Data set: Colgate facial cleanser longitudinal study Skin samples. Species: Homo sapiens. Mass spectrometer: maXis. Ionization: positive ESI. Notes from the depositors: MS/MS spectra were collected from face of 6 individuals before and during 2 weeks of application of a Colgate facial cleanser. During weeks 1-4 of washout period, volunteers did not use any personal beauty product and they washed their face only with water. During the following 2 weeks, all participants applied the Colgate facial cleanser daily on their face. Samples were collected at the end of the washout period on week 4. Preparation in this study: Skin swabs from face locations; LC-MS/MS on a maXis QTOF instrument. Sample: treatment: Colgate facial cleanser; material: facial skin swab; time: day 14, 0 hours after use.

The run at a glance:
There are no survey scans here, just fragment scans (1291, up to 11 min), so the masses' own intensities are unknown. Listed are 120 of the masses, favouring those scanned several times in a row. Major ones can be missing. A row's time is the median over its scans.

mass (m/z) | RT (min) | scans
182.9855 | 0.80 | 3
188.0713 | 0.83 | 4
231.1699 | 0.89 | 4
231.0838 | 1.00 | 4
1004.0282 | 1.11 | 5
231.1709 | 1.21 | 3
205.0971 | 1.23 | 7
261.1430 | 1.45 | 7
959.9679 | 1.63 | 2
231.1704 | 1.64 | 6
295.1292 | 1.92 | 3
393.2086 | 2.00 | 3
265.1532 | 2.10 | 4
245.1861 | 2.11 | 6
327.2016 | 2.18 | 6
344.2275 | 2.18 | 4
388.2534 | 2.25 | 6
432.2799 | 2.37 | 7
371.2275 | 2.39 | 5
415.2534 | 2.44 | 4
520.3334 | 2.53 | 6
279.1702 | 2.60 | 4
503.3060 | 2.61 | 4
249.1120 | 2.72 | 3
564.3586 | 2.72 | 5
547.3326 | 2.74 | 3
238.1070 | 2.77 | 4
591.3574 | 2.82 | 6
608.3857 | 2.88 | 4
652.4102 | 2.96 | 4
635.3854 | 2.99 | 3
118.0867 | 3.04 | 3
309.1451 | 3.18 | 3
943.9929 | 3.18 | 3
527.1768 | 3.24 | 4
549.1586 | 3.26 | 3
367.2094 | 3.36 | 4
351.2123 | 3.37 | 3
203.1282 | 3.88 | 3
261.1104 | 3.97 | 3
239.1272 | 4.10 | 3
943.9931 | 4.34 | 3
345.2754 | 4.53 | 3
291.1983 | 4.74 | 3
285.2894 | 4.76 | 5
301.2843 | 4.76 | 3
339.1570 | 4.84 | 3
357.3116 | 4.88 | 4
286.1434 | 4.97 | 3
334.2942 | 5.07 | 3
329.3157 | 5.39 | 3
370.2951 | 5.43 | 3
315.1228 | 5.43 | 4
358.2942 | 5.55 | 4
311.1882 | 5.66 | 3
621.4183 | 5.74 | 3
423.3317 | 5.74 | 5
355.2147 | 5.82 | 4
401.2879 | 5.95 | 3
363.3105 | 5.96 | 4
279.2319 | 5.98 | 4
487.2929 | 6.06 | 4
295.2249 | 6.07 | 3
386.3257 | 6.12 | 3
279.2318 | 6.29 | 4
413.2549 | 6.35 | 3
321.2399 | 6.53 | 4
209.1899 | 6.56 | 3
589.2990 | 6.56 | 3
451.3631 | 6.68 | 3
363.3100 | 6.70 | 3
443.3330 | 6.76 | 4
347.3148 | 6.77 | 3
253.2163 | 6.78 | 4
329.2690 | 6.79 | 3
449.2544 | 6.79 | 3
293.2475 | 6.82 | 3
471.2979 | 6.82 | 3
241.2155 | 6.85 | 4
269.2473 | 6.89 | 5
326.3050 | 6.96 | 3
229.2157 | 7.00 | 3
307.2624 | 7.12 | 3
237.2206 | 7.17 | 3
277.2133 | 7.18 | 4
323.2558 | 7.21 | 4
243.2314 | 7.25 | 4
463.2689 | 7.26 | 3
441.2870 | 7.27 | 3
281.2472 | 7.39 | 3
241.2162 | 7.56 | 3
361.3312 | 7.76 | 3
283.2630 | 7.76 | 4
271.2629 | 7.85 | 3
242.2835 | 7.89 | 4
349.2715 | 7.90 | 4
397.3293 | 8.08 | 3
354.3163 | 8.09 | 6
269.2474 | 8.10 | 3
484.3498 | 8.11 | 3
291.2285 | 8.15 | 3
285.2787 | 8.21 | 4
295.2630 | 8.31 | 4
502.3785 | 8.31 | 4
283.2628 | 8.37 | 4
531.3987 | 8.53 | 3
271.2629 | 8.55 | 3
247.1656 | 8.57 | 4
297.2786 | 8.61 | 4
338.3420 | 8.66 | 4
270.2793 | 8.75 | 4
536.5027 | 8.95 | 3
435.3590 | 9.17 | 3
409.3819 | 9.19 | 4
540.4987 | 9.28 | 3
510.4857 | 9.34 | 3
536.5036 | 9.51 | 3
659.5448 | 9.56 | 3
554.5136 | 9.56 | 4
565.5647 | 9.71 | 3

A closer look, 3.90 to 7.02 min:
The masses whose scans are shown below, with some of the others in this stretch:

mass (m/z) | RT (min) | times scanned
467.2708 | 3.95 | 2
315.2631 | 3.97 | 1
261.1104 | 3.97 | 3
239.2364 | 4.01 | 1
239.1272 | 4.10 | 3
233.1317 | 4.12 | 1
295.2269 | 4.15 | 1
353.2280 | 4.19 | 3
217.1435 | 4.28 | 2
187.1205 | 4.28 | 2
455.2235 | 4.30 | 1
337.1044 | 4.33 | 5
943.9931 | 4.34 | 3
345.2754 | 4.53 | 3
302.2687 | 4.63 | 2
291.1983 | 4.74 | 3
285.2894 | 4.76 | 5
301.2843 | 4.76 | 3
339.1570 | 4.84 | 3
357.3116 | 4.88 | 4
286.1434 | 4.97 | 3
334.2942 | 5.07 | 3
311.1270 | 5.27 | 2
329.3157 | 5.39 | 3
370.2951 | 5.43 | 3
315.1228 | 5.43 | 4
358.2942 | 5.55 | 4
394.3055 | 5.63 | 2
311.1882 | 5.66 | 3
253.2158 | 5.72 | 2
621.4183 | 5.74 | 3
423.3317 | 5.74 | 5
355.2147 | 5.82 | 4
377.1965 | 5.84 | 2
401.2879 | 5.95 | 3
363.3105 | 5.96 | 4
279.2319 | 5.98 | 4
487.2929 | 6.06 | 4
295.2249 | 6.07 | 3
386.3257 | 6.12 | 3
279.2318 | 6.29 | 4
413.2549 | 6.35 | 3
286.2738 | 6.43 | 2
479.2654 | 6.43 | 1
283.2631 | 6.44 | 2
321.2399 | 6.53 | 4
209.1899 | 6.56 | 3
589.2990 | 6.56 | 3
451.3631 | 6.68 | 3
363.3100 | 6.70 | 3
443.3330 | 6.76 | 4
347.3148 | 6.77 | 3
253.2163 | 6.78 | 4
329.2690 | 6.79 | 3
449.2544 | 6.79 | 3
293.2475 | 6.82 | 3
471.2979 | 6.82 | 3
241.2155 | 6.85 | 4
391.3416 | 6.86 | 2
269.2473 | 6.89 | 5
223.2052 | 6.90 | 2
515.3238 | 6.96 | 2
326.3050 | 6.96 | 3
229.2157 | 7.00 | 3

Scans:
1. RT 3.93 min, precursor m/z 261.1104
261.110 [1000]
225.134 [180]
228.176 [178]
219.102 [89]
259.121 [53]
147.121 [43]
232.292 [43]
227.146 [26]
Ion formula probably C13H18NaO4+. A better scan would help confirm this.

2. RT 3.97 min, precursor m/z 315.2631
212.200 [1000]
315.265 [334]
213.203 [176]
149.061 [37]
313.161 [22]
Composition C17H35N2O3+; not identified further. A better scan would help confirm this. (p = 0.97).
Assigned peaks:
- 315.265: C17H35N2O3+ precursor
- 212.200: C13H26NO+ loss of C4H9NO2
Candidates for C17H34N2O3 [M+H]+, with the chance of each:
- 2-[3-(decanoylamino)propyl-dimethylazaniumyl]acetate, CCCCCCCCCC(=O)NCCC[N+](C)(C)CC(=O)[O-], p=48%
- none of these, p=52%

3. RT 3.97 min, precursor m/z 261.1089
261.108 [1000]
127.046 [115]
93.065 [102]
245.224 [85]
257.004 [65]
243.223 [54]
Ion formula probably C13H18NaO4+. A better scan would help confirm this.

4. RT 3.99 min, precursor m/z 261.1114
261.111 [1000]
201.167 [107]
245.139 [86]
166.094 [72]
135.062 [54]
Ion formula probably C13H18NaO4+. A better scan would help confirm this.

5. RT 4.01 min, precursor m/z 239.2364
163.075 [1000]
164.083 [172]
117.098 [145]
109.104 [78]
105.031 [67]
Composition C16H31O+; not identified further. A better scan would help confirm this. Some main peaks are unassigned, so the spectrum may be mixed.

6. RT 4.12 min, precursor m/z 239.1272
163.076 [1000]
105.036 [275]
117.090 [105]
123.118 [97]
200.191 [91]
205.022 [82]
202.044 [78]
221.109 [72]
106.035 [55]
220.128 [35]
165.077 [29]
C13H19O4+; most likely C13H18O4 as [M+H]+. No structure assigned. (p = 0.89). Likely class: Benzene and substituted derivatives. A better scan would help confirm this.
Assigned peaks:
- 163.076: C10H11O2+ loss of C3H8O2
- 123.118: C9H15+ loss of C4H4O4
- 117.090: C6H13O2+ loss of C7H6O2

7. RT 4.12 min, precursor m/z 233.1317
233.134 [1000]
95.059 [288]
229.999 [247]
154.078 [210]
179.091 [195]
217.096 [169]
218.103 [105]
Composition C18H17+; not identified further. A better scan would help confirm this.

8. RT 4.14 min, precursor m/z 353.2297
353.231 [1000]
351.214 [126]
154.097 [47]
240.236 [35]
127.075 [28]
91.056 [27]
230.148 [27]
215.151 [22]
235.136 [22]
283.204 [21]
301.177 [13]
Ion formula probably C20H33O5+. A better scan would help confirm this.

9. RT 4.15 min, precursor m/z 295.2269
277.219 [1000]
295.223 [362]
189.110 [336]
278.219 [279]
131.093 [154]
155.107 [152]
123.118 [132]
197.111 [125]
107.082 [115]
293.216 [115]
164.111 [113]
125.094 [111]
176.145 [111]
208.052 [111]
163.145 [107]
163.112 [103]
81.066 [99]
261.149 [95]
Composition C18H31O3+; not identified further.

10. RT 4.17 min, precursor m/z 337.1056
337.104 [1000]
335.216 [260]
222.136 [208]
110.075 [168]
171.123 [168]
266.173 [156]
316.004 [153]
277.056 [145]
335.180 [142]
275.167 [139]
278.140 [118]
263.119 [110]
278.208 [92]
Composition C18H18NaO5+; not identified further. Another ion of the same compound would help confirm this. Some main peaks are unassigned, so the spectrum may be mixed.

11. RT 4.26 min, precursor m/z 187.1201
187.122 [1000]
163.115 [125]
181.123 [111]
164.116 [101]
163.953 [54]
Composition C10H16N2Na+; not identified further. Another ion of the same compound would help confirm this.

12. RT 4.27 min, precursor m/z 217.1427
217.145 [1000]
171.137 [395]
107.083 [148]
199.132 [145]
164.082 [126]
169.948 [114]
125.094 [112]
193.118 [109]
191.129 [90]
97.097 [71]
C11H21O4+; most likely C11H20O4 as [M+H]+. No structure assigned.

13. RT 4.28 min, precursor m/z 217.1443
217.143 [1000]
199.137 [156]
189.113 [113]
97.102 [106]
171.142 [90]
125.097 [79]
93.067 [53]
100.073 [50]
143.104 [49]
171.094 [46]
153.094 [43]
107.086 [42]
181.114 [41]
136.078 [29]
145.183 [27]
Composition C11H21O4+; not identified further. A better scan would help confirm this.

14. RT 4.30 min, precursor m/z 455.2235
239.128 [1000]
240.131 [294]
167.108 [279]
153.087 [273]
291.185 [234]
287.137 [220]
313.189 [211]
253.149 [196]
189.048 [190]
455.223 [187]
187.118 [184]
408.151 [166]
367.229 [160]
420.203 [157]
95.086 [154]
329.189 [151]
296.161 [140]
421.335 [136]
Ion formula probably C21H36NaO9+. Another ion of the same compound would help confirm this.

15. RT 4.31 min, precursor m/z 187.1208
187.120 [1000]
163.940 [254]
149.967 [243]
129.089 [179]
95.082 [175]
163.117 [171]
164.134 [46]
Ion formula probably C10H16N2Na+. Another ion of the same compound would help confirm this.

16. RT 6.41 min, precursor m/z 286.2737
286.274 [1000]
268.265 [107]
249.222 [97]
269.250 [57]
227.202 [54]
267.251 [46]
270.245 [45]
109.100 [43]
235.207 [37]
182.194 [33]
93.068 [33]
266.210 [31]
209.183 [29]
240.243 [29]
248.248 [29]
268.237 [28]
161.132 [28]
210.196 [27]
Composition C17H36NO2+; not identified further.

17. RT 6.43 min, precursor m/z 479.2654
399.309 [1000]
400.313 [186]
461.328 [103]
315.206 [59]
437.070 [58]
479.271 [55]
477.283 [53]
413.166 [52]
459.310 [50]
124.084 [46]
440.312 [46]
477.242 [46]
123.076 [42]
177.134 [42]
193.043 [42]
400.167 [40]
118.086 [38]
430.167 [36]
Likely CCCCCCCCCCCCCOCCOCCOCCOCCOS(=O)(=O)O or a close isomer (C21H44O8S, [M+Na]+). A better scan would help confirm this. (p = 0.73).
Assigned peaks:
- 399.309: C21H44NaO5+ loss of SO3

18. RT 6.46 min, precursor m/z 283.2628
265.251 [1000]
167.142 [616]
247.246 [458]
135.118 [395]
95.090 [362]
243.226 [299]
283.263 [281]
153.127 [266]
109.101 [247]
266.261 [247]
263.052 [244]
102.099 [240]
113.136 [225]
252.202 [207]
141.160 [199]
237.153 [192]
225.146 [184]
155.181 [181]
C18H35O2+; most likely C18H34O2 as [M+H]+. No structure assigned. Some main peaks are unassigned, so the spectrum may be mixed.

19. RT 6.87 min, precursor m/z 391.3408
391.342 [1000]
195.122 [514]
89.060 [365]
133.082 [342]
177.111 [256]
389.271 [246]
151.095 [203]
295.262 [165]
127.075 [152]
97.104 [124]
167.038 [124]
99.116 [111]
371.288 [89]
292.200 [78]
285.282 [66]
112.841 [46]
C22H47O5+; most likely C22H46O5 as [M+H]+. No structure assigned. (p = 0.84).
Assigned peaks:
- 391.342: C22H47O5+ precursor
- 295.262: C19H35O2+
- 195.122: C8H19O5+ loss of C14H28
- 151.095: C6H15O4+
- 127.075: C7H11O2+
- 99.116: C7H15+
Candidates for C22H46O5 [M+H]+, with the chance of each:
- 2-[2-[2-(2-tetradecoxyethoxy)ethoxy]ethoxy]ethanol, CCCCCCCCCCCCCCOCCOCCOCCOCCO, p=32%
- none of these, p=68%

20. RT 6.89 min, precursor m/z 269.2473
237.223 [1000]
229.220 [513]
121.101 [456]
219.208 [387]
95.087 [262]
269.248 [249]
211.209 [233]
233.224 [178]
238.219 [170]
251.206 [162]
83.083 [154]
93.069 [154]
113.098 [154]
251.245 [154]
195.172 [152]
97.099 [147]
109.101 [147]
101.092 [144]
A weak lead: FA 16:1 methyl ester, C17H32O2, [M+H]+. Some main peaks are unassigned, so the spectrum may be mixed.

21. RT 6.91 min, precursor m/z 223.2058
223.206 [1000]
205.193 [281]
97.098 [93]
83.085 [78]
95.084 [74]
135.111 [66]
C15H27O+; most likely C15H26O as [M+H]+. No structure assigned. A better scan would help confirm this. (p = 0.92).
Assigned peaks:
- 223.206: C15H27O+ precursor
- 205.193: C15H25+ loss of H2O
- 83.085: C6H11+ loss of C9H16O
Candidates for C15H26O [M+H]+, with the chance of each:
- gamma-Eudesmol, CC1=C2CC(C(C)(C)O)CCC2(C)CCC1, p=16%
- Guaiol(-), CC1CCC(C(C)(C)O)CC2=C1CCC2C, p=6%
- Eremoligenol, CC1CCC=C2CCC(C(C)(C)O)CC21C, p=5%
- CC1C=C2CC(C(C)(C)O)CCC2(C)CC1, p=4%
- none of these, p=69%

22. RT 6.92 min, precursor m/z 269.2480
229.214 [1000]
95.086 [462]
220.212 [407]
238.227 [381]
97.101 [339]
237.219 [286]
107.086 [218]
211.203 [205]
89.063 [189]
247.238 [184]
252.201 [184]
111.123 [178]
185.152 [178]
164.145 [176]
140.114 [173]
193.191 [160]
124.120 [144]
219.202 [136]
Ion formula probably C17H33O2+.

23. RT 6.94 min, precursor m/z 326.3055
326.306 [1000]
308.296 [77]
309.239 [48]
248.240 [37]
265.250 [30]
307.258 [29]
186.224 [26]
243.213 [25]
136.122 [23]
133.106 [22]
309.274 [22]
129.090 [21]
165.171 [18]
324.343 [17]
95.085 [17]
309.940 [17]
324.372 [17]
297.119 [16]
Composition C20H40NO2+; not identified further.

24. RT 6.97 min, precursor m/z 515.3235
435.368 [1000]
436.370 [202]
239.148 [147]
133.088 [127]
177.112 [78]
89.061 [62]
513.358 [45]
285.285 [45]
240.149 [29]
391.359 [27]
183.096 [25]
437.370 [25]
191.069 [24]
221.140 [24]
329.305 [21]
[M+H]+ of C24H50O9S; a weak lead is CCCCCCCCCCCCCCOCCOCCOCCOCCOCCOS(=O)(=O)O or something close to it. (p = 0.61). Likely class: Organic sulfuric acids and derivatives.
Assigned peaks:
- 435.368: C24H51O6+ loss of SO3
- 239.148: C10H23O6+
- 177.112: C8H17O4+
- 89.061: C4H9O2+

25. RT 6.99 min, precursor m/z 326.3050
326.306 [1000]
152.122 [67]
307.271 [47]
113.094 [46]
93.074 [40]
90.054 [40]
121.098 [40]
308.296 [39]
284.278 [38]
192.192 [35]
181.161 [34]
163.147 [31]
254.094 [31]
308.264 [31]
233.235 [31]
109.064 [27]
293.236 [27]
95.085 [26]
Composition C20H40NO2+; not identified further.

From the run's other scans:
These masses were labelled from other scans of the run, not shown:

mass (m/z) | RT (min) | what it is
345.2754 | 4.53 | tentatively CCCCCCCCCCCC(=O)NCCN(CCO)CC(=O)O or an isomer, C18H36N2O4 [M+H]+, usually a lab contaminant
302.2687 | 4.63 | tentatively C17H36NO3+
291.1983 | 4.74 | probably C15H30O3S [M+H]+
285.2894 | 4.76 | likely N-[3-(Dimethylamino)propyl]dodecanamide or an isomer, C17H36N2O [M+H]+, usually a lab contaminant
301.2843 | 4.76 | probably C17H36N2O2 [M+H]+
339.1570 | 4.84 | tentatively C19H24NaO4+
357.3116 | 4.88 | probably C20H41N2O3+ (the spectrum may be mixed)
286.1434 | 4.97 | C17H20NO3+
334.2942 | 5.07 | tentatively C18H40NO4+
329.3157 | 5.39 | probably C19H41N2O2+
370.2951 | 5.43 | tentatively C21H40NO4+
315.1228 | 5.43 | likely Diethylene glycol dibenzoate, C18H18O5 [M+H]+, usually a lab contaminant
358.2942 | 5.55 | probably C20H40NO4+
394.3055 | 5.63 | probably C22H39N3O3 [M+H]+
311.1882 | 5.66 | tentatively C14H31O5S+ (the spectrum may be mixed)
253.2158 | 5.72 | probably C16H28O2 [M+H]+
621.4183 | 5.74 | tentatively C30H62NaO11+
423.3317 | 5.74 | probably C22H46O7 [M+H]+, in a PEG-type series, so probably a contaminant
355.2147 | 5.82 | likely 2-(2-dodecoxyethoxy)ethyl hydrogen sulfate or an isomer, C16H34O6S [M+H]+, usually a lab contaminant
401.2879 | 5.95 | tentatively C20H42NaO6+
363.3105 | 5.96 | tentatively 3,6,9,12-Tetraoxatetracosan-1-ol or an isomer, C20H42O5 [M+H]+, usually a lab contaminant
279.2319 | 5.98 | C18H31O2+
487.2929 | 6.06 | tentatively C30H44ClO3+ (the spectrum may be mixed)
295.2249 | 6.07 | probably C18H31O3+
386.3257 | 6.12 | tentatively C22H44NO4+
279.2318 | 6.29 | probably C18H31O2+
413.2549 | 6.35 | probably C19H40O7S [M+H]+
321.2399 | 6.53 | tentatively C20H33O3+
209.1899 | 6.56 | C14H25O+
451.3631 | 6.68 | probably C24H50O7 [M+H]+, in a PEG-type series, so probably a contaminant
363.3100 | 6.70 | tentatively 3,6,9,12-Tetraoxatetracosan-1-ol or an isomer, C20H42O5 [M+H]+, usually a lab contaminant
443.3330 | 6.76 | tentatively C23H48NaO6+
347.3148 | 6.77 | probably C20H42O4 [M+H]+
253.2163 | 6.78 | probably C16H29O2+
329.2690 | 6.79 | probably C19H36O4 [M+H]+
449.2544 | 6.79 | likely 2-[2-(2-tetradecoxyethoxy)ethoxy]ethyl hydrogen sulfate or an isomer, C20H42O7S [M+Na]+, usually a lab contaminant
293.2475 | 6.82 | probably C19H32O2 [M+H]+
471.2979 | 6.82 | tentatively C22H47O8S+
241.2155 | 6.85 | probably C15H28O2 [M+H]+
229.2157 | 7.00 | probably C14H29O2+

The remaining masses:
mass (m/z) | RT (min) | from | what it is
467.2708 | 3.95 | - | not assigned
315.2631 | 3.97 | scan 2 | probably C17H35N2O3+
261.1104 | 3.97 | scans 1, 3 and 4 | tentatively C13H18NaO4+
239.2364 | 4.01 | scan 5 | probably C16H31O+ (the spectrum may be mixed)
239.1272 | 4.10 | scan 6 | probably C13H18O4 [M+H]+
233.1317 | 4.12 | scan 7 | probably C18H17+
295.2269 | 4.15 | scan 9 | probably C18H31O3+
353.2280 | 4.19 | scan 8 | tentatively C20H33O5+
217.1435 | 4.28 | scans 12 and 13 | probably C11H20O4 [M+H]+
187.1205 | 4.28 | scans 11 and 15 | probably C10H16N2Na+
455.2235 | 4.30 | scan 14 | tentatively C21H36NaO9+
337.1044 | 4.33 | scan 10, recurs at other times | probably C18H18NaO5+ (the spectrum may be mixed) (perhaps background, or a peak's tail)
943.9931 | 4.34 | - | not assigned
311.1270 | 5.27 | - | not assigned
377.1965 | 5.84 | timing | probably [M+Na]+ of the molecule that gives 355.2147 (likely 2-(2-dodecoxyethoxy)ethyl hydrogen sulfate or an isomer), usually a lab contaminant
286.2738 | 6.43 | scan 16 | probably C17H36NO2+
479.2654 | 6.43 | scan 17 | likely CCCCCCCCCCCCCOCCOCCOCCOCCOS(=O)(=O)O or an isomer, C21H44O8S [M+Na]+, usually a lab contaminant
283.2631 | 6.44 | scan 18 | probably C18H34O2 [M+H]+ (the spectrum may be mixed)
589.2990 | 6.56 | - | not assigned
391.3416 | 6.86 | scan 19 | probably C22H46O5 [M+H]+
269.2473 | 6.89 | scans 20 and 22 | tentatively FA 16:1 methyl ester, C17H32O2 [M+H]+ (the spectrum may be mixed)
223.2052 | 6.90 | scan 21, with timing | probably [M+H-H2O]+ of the molecule that gives 241.2155 (C15H28O2)
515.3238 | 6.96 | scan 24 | tentatively CCCCCCCCCCCCCCOCCOCCOCCOCCOCCOS(=O)(=O)O or an isomer, C24H50O9S [M+H]+, usually a lab contaminant
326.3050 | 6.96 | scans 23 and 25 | probably C20H40NO2+

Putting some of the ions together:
- At 5.82 min, 2 masses probably come from one molecule, likely 2-(2-dodecoxyethoxy)ethyl hydrogen sulfate or an isomer (C16H34O6S), usually a lab contaminant: 355.2147 [M+H]+ and 377.1965 [M+Na]+.
- At 6.85 min, 2 masses probably come from one molecule, C15H28O2: 241.2155 [M+H]+ and 223.2052 [M+H-H2O]+.